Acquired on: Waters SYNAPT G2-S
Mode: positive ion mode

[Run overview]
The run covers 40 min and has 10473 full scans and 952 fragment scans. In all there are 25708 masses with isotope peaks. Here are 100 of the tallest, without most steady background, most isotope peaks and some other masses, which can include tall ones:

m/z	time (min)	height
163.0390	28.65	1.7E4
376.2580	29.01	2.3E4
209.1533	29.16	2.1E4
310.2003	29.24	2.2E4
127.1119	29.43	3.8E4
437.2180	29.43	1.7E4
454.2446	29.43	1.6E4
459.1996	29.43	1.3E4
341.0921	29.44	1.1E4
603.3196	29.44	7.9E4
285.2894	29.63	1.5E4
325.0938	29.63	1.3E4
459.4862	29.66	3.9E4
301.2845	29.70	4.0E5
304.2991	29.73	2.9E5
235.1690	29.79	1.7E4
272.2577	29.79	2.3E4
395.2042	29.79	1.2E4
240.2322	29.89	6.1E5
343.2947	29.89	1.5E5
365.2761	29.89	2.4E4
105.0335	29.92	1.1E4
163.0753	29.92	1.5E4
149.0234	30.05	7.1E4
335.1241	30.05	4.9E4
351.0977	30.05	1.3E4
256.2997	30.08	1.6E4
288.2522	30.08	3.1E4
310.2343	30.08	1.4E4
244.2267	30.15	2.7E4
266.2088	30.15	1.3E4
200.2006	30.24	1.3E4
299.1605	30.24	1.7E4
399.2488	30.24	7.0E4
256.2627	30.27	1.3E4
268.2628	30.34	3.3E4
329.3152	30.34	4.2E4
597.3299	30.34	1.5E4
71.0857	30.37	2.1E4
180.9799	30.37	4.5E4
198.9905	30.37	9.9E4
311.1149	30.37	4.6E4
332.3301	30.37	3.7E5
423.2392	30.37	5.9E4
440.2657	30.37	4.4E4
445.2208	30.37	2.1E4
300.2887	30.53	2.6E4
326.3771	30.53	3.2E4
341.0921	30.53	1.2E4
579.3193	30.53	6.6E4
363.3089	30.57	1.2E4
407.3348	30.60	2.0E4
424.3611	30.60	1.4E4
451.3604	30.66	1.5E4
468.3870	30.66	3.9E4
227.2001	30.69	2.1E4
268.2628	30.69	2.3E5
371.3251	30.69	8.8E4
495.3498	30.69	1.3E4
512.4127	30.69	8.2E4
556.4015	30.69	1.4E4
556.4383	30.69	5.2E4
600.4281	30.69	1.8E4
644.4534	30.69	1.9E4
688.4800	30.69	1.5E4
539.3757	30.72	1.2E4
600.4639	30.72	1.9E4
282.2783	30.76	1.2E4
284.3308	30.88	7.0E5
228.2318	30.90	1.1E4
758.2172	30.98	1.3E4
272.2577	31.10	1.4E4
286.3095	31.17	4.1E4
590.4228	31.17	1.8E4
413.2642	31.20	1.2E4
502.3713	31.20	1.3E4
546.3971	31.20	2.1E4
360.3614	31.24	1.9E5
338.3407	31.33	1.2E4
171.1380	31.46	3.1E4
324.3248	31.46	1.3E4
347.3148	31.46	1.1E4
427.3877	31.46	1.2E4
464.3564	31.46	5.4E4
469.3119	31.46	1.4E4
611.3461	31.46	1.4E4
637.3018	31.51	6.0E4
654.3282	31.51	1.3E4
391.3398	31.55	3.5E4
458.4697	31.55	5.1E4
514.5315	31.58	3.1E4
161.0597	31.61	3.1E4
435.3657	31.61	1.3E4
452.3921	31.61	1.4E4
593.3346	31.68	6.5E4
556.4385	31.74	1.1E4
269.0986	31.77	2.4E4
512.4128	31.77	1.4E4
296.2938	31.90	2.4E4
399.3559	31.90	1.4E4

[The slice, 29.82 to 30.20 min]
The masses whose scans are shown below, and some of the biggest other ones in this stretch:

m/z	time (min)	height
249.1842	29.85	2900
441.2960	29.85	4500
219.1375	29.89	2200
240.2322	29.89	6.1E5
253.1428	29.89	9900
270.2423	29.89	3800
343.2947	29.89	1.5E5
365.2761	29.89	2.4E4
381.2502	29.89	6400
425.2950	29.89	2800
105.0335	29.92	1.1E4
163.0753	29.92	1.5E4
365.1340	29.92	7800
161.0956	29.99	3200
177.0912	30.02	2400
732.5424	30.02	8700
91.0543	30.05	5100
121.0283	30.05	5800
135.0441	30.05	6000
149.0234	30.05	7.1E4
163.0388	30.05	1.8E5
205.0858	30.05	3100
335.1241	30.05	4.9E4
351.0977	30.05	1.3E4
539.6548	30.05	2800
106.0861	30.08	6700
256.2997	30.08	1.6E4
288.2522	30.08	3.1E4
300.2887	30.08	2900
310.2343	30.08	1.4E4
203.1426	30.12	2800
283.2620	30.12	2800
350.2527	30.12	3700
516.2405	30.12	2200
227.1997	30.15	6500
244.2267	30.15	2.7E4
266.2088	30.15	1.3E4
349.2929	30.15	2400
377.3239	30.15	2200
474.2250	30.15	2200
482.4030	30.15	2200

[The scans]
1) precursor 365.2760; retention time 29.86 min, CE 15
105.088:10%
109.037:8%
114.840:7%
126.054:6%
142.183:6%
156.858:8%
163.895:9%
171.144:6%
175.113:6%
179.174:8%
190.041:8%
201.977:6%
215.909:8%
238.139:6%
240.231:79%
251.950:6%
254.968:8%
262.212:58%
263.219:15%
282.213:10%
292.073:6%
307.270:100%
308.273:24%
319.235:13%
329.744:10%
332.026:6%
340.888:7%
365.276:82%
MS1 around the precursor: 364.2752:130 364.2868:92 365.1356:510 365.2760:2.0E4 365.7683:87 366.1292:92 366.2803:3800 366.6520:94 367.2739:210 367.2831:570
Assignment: Tentatively Lauramidopropyl betaine, CCCCCCCCCCCC(=O)NCCC[N+](C)(C)CC(=O)[O-] or a related isomer (C19H38N2O3, [M+Na]+). Confidence 0.62.
Peaks: m/z 175.113 C12H15O+; m/z 238.139 C11H21NNaO3+; m/z 240.231 C15H30NO+; m/z 262.212 C15H29NNaO+; m/z 319.235 C17H32N2NaO2+ (loss of C2H6O); m/z 365.276 C19H38N2NaO3+ (precursor)

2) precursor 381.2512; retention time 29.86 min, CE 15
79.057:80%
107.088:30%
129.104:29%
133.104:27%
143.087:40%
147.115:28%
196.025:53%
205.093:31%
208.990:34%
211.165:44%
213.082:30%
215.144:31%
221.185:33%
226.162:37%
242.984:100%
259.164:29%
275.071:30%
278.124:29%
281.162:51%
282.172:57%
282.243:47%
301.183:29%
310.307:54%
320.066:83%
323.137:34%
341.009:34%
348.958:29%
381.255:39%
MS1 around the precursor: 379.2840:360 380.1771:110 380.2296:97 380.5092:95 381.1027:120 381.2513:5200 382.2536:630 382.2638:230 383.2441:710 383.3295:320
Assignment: Appears at about the same time as scan 1, and together they fit one molecule, C19H38N2O3, as [M+Na]+ there and [M+K]+ here. So this ion is probably C19H38KN2O3+.

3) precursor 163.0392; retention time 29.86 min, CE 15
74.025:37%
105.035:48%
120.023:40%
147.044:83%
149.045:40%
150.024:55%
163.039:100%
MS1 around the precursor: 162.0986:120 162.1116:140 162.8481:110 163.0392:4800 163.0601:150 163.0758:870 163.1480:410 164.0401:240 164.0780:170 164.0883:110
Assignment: Tentative composition C9H7O3+. This scan alone may not settle the call.

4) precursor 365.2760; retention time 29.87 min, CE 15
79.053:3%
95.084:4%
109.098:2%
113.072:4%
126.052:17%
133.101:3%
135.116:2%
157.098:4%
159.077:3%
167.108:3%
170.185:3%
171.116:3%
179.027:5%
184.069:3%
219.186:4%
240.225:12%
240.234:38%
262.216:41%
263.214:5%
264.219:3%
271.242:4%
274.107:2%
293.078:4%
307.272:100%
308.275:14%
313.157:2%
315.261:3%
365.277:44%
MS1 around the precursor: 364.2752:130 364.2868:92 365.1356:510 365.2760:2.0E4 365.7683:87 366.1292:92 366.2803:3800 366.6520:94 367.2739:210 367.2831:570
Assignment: Lauramidopropyl betaine, CCCCCCCCCCCC(=O)NCCC[N+](C)(C)CC(=O)[O-] or a close isomer (C19H38N2O3, [M+Na]+). Confidence 1.00.
Peaks: m/z 126.052 C4H9NNaO2+; m/z 263.214 C16H27N2O+; m/z 365.277 C19H38N2NaO3+ (precursor)

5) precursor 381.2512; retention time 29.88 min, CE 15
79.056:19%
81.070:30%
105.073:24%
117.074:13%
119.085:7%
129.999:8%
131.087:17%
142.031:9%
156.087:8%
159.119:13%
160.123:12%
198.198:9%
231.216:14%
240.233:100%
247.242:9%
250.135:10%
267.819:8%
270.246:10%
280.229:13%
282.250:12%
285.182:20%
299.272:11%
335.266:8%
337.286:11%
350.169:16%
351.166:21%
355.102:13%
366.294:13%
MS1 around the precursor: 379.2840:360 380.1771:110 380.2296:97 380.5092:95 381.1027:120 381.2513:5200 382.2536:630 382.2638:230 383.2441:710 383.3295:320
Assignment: Comes out with scan 4, and together they fit one molecule, C19H38N2O3, as [M+Na]+ there and [M+K]+ here. Likely Lauramidopropyl betaine, CCCCCCCCCCCC(=O)NCCC[N+](C)(C)CC(=O)[O-] or a close isomer (C19H38N2O3, [M+K]+). Confidence 0.85. Likely class: Carboxylic acids and derivatives. This ion alone may not settle the call.
Peaks: m/z 81.070 C6H9+; m/z 119.085 C9H11+; m/z 131.087 C10H11+; m/z 240.233 C15H30NO+; m/z 247.242 C18H31+; m/z 280.229 C17H30NO2+; m/z 285.182 C14H30KO3+ (loss of C5H8N2)

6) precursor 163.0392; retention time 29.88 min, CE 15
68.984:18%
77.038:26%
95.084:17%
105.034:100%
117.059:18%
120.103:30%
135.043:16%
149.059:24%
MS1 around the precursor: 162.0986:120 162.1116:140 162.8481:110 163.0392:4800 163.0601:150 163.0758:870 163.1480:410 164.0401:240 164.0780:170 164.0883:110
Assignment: Tentative composition C9H7O3+. Confidence 0.59.
Peaks: m/z 77.038 C6H5+ (loss of C3H2O3); m/z 105.034 C7H5O+ (loss of C2H2O2); m/z 135.043 C8H7O2+ (loss of CO)

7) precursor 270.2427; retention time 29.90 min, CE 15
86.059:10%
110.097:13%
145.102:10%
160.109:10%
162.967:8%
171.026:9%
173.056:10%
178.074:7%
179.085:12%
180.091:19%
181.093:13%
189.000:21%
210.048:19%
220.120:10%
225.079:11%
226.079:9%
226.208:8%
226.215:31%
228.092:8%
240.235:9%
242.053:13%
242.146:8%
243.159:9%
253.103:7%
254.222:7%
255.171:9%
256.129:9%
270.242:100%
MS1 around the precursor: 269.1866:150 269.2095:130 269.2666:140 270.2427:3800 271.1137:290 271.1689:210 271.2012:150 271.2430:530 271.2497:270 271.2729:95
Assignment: Tentative composition C16H32NO2+.

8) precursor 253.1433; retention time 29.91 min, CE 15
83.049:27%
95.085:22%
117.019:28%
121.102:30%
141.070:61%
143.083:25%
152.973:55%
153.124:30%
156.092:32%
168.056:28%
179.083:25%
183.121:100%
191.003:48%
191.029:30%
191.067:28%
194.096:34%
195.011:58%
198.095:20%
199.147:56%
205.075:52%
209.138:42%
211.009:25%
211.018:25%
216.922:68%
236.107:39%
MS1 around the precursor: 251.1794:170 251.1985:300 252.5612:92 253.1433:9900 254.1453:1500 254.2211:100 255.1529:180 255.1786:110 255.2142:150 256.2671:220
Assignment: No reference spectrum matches. Formula: undetermined. Losses from the precursor: C5H8O4 to 121.102. Low-mass fragments fit 121.102 C9H13+.

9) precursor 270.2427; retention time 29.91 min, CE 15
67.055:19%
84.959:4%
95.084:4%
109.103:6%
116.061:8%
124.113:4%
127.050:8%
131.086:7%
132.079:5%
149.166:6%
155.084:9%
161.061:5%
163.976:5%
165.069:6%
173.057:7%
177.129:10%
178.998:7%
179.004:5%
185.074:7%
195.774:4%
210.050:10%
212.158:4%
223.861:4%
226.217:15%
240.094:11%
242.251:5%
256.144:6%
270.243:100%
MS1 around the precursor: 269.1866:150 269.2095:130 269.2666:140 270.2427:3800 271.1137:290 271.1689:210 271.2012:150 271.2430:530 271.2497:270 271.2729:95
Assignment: Tentative composition C16H32NO2+.

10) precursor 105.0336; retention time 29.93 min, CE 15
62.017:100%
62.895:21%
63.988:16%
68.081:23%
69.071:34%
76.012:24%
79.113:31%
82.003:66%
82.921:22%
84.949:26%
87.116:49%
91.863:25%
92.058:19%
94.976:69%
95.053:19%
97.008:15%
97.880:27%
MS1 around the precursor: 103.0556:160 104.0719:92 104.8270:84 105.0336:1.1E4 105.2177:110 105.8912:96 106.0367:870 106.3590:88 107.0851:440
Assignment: Tentative composition C7H5O+. Possibly formed in the source. Much of the strong signal is not assigned to this ion.

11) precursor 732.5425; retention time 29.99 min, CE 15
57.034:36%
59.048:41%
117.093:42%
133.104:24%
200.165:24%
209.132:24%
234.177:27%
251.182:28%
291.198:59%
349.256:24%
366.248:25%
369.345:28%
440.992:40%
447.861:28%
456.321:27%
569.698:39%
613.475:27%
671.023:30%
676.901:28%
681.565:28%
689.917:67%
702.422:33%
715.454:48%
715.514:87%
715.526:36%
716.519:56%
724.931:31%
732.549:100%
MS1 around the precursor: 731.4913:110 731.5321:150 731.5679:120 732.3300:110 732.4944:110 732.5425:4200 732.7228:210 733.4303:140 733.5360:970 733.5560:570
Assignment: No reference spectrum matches. Formula: undetermined. Losses from the precursor: NH3 to 715.514. Low-mass fragments fit 59.048 C3H7O+, 57.034 C3H5O+.

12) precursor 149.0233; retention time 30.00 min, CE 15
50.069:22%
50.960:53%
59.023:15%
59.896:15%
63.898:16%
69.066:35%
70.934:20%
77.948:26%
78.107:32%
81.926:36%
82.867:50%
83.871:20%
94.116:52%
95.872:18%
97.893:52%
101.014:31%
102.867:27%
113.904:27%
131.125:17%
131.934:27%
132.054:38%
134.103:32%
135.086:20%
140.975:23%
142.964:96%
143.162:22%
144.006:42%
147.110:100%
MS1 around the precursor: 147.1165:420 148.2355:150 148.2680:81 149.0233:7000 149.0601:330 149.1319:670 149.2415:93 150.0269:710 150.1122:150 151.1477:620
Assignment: Ion formula C8H5O3+; adduct and structure open. This scan alone may not settle the call. Much of the strong signal is not assigned to this ion.

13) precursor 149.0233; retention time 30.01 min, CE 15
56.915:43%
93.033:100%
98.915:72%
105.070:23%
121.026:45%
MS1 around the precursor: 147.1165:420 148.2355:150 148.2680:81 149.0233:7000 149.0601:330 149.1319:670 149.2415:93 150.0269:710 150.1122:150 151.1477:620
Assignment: Ion formula C8H5O3+; adduct and structure open. Confidence 1.00.
Peaks: m/z 93.033 C6H5O+ (loss of C2O2); m/z 121.026 C7H5O2+ (loss of CO)

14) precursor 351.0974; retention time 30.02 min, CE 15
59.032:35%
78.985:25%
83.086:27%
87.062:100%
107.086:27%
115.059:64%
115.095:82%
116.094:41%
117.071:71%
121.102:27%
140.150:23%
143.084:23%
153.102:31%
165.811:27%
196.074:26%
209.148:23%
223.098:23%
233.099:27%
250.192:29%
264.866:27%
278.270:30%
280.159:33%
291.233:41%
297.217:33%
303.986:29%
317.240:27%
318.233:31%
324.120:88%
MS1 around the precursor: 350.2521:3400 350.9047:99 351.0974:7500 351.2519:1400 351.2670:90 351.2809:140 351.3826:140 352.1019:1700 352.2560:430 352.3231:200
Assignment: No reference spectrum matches. Formula: undetermined. Low-mass fragments fit 121.102 C9H13+, 107.086 C8H11+, 83.086 C6H11+.

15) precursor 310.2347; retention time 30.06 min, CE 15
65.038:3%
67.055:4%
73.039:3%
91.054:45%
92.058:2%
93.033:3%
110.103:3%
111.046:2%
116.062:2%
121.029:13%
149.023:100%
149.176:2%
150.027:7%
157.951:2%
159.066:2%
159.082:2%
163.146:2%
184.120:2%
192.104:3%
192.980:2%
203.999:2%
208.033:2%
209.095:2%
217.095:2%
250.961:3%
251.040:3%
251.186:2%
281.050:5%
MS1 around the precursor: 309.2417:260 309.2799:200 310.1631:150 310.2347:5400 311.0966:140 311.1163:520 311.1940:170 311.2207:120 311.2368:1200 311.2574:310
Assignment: Ion formula C16H33NNaO3+; adduct and structure open. This ion alone may not settle the call.

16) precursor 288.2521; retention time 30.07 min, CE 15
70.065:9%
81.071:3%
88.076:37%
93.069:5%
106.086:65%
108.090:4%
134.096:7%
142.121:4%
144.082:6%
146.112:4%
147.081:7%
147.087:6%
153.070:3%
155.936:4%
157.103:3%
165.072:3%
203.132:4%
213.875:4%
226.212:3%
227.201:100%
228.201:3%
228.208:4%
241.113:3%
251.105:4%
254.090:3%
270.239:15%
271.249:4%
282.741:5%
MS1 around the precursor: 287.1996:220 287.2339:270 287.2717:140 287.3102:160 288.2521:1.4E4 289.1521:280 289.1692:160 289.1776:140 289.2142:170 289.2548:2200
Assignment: Likely Lauryl diethanolamide, CCCCCCCCCCCC(=O)N(CCO)CCO or a close isomer (C16H33NO3, [M+H]+). Confidence 0.84. Likely class: Fatty Acyls.
Peaks: m/z 70.065 C4H8N+; m/z 88.076 C4H10NO+; m/z 93.069 C7H9+; m/z 106.086 C4H12NO2+; m/z 134.096 C9H12N+; m/z 142.121 C8H16NO+; m/z 227.201 C14H27O2+ (loss of C2H7NO); m/z 270.239 C16H32NO2+ (loss of H2O)

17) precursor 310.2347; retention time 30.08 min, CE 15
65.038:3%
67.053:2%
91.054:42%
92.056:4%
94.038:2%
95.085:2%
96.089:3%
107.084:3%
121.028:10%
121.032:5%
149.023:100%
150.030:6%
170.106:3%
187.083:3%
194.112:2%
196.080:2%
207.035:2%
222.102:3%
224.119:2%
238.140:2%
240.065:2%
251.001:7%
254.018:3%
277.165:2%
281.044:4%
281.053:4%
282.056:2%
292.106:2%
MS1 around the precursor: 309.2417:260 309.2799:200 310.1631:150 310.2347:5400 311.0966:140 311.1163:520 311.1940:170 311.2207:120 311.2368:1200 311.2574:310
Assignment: Comes out with scan 16, and the two masses fit one molecule, C16H33NO3, as [M+H]+ there and [M+Na]+ here. So this ion is probably C16H33NNaO3+.

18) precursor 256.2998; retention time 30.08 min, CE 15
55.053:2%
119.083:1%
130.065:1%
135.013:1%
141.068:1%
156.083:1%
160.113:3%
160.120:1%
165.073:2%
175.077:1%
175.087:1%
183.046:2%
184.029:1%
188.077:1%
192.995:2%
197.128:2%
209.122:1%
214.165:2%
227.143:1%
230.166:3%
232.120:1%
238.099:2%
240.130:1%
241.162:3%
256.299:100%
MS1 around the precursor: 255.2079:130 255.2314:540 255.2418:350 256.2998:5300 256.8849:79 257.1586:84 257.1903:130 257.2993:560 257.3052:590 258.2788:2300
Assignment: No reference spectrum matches. Formula: undetermined. Low-mass fragments fit 55.053 C4H7+.

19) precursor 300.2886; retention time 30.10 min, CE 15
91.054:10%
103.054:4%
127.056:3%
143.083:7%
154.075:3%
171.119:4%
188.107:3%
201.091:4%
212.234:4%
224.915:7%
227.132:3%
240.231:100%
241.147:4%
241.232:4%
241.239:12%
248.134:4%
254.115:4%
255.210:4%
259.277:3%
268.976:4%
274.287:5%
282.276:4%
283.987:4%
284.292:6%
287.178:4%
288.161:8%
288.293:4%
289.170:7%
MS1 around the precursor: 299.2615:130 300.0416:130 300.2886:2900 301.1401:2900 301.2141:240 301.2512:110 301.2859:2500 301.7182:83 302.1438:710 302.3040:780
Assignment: Ion formula C18H38NO2+; adduct and structure open. Confidence 0.94.
Peaks: m/z 91.054 C7H7+; m/z 212.234 C14H30N+ (loss of C4H8O2); m/z 240.231 C15H30NO+ (loss of C3H8O)

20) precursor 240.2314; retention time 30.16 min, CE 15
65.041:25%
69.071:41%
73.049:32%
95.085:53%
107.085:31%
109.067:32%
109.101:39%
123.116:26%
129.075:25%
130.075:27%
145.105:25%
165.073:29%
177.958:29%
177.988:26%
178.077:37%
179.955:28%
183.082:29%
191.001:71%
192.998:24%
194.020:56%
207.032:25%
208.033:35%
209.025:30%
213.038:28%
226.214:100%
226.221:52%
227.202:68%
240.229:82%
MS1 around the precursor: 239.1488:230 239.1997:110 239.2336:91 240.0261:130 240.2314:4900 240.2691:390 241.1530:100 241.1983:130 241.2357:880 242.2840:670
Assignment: Tentative composition C15H30NO+. Possibly formed in the source. Much of the strong signal is not assigned to this ion.

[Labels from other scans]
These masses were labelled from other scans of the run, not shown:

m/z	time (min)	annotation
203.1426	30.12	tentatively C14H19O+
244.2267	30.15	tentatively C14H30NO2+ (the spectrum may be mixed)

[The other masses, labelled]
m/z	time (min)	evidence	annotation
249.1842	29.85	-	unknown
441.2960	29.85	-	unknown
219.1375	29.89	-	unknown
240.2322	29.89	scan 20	tentatively C15H30NO+ (the spectrum may be mixed)
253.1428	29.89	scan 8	unknown
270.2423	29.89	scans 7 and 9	tentatively C16H32NO2+
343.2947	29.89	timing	probably [M+H]+ of the molecule that gives 365.2761 (Lauramidopropyl betaine or an isomer), usually a lab contaminant
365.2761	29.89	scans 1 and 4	Lauramidopropyl betaine or an isomer, C19H38N2O3 [M+Na]+, usually a lab contaminant
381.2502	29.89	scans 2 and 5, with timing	probably [M+K]+ of the molecule that gives 365.2761 (Lauramidopropyl betaine or an isomer), usually a lab contaminant
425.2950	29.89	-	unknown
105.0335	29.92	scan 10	tentatively C7H5O+ (the spectrum may be mixed)
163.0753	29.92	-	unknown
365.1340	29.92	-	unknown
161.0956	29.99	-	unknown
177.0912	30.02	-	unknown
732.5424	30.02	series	probably an ethoxylated polymer, in a series with steps of C2H4O
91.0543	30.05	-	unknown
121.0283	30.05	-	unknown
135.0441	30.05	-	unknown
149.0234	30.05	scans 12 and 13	probably C8H5O3+ (the spectrum may be mixed)
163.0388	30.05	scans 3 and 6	tentatively C9H7O3+
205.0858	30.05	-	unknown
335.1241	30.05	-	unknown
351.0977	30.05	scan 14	unknown
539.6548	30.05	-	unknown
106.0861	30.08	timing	probably an in-source fragment of the molecule that gives 288.2522 (likely Lauryl diethanolamide or an isomer), usually a lab contaminant
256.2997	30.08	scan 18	unknown
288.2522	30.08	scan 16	likely Lauryl diethanolamide or an isomer, C16H33NO3 [M+H]+, usually a lab contaminant
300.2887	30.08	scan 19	C18H38NO2+
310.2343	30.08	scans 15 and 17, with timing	probably [M+Na]+ of the molecule that gives 288.2522 (likely Lauryl diethanolamide or an isomer), usually a lab contaminant
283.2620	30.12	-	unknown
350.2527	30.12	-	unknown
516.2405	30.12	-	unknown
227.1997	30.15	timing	probably [M+H-NH3]+ of the molecule that gives 244.2267 (tentatively C14H29NO2)
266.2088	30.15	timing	probably [M+Na]+ of the molecule that gives 244.2267 (tentatively C14H29NO2)
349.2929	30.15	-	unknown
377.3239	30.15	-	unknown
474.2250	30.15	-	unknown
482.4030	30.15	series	probably an ethoxylated polymer, in a series with steps of C2H4O

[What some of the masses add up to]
- At 29.89 min, 3 masses probably come from one molecule, Lauramidopropyl betaine or an isomer (C19H38N2O3), usually a lab contaminant: 365.2761 [M+Na]+, 343.2947 [M+H]+ and 381.2502 [M+K]+.
- At 30.08 min, 3 masses probably come from one molecule, likely Lauryl diethanolamide or an isomer (C16H33NO3), usually a lab contaminant: 288.2522 [M+H]+, 310.2343 [M+Na]+ and 106.0861 fragment.
- At 30.15 min, 3 masses probably come from one molecule, C14H29NO2: 244.2267 [M+H]+, 266.2088 [M+Na]+ and 227.1997 [M+H-NH3]+.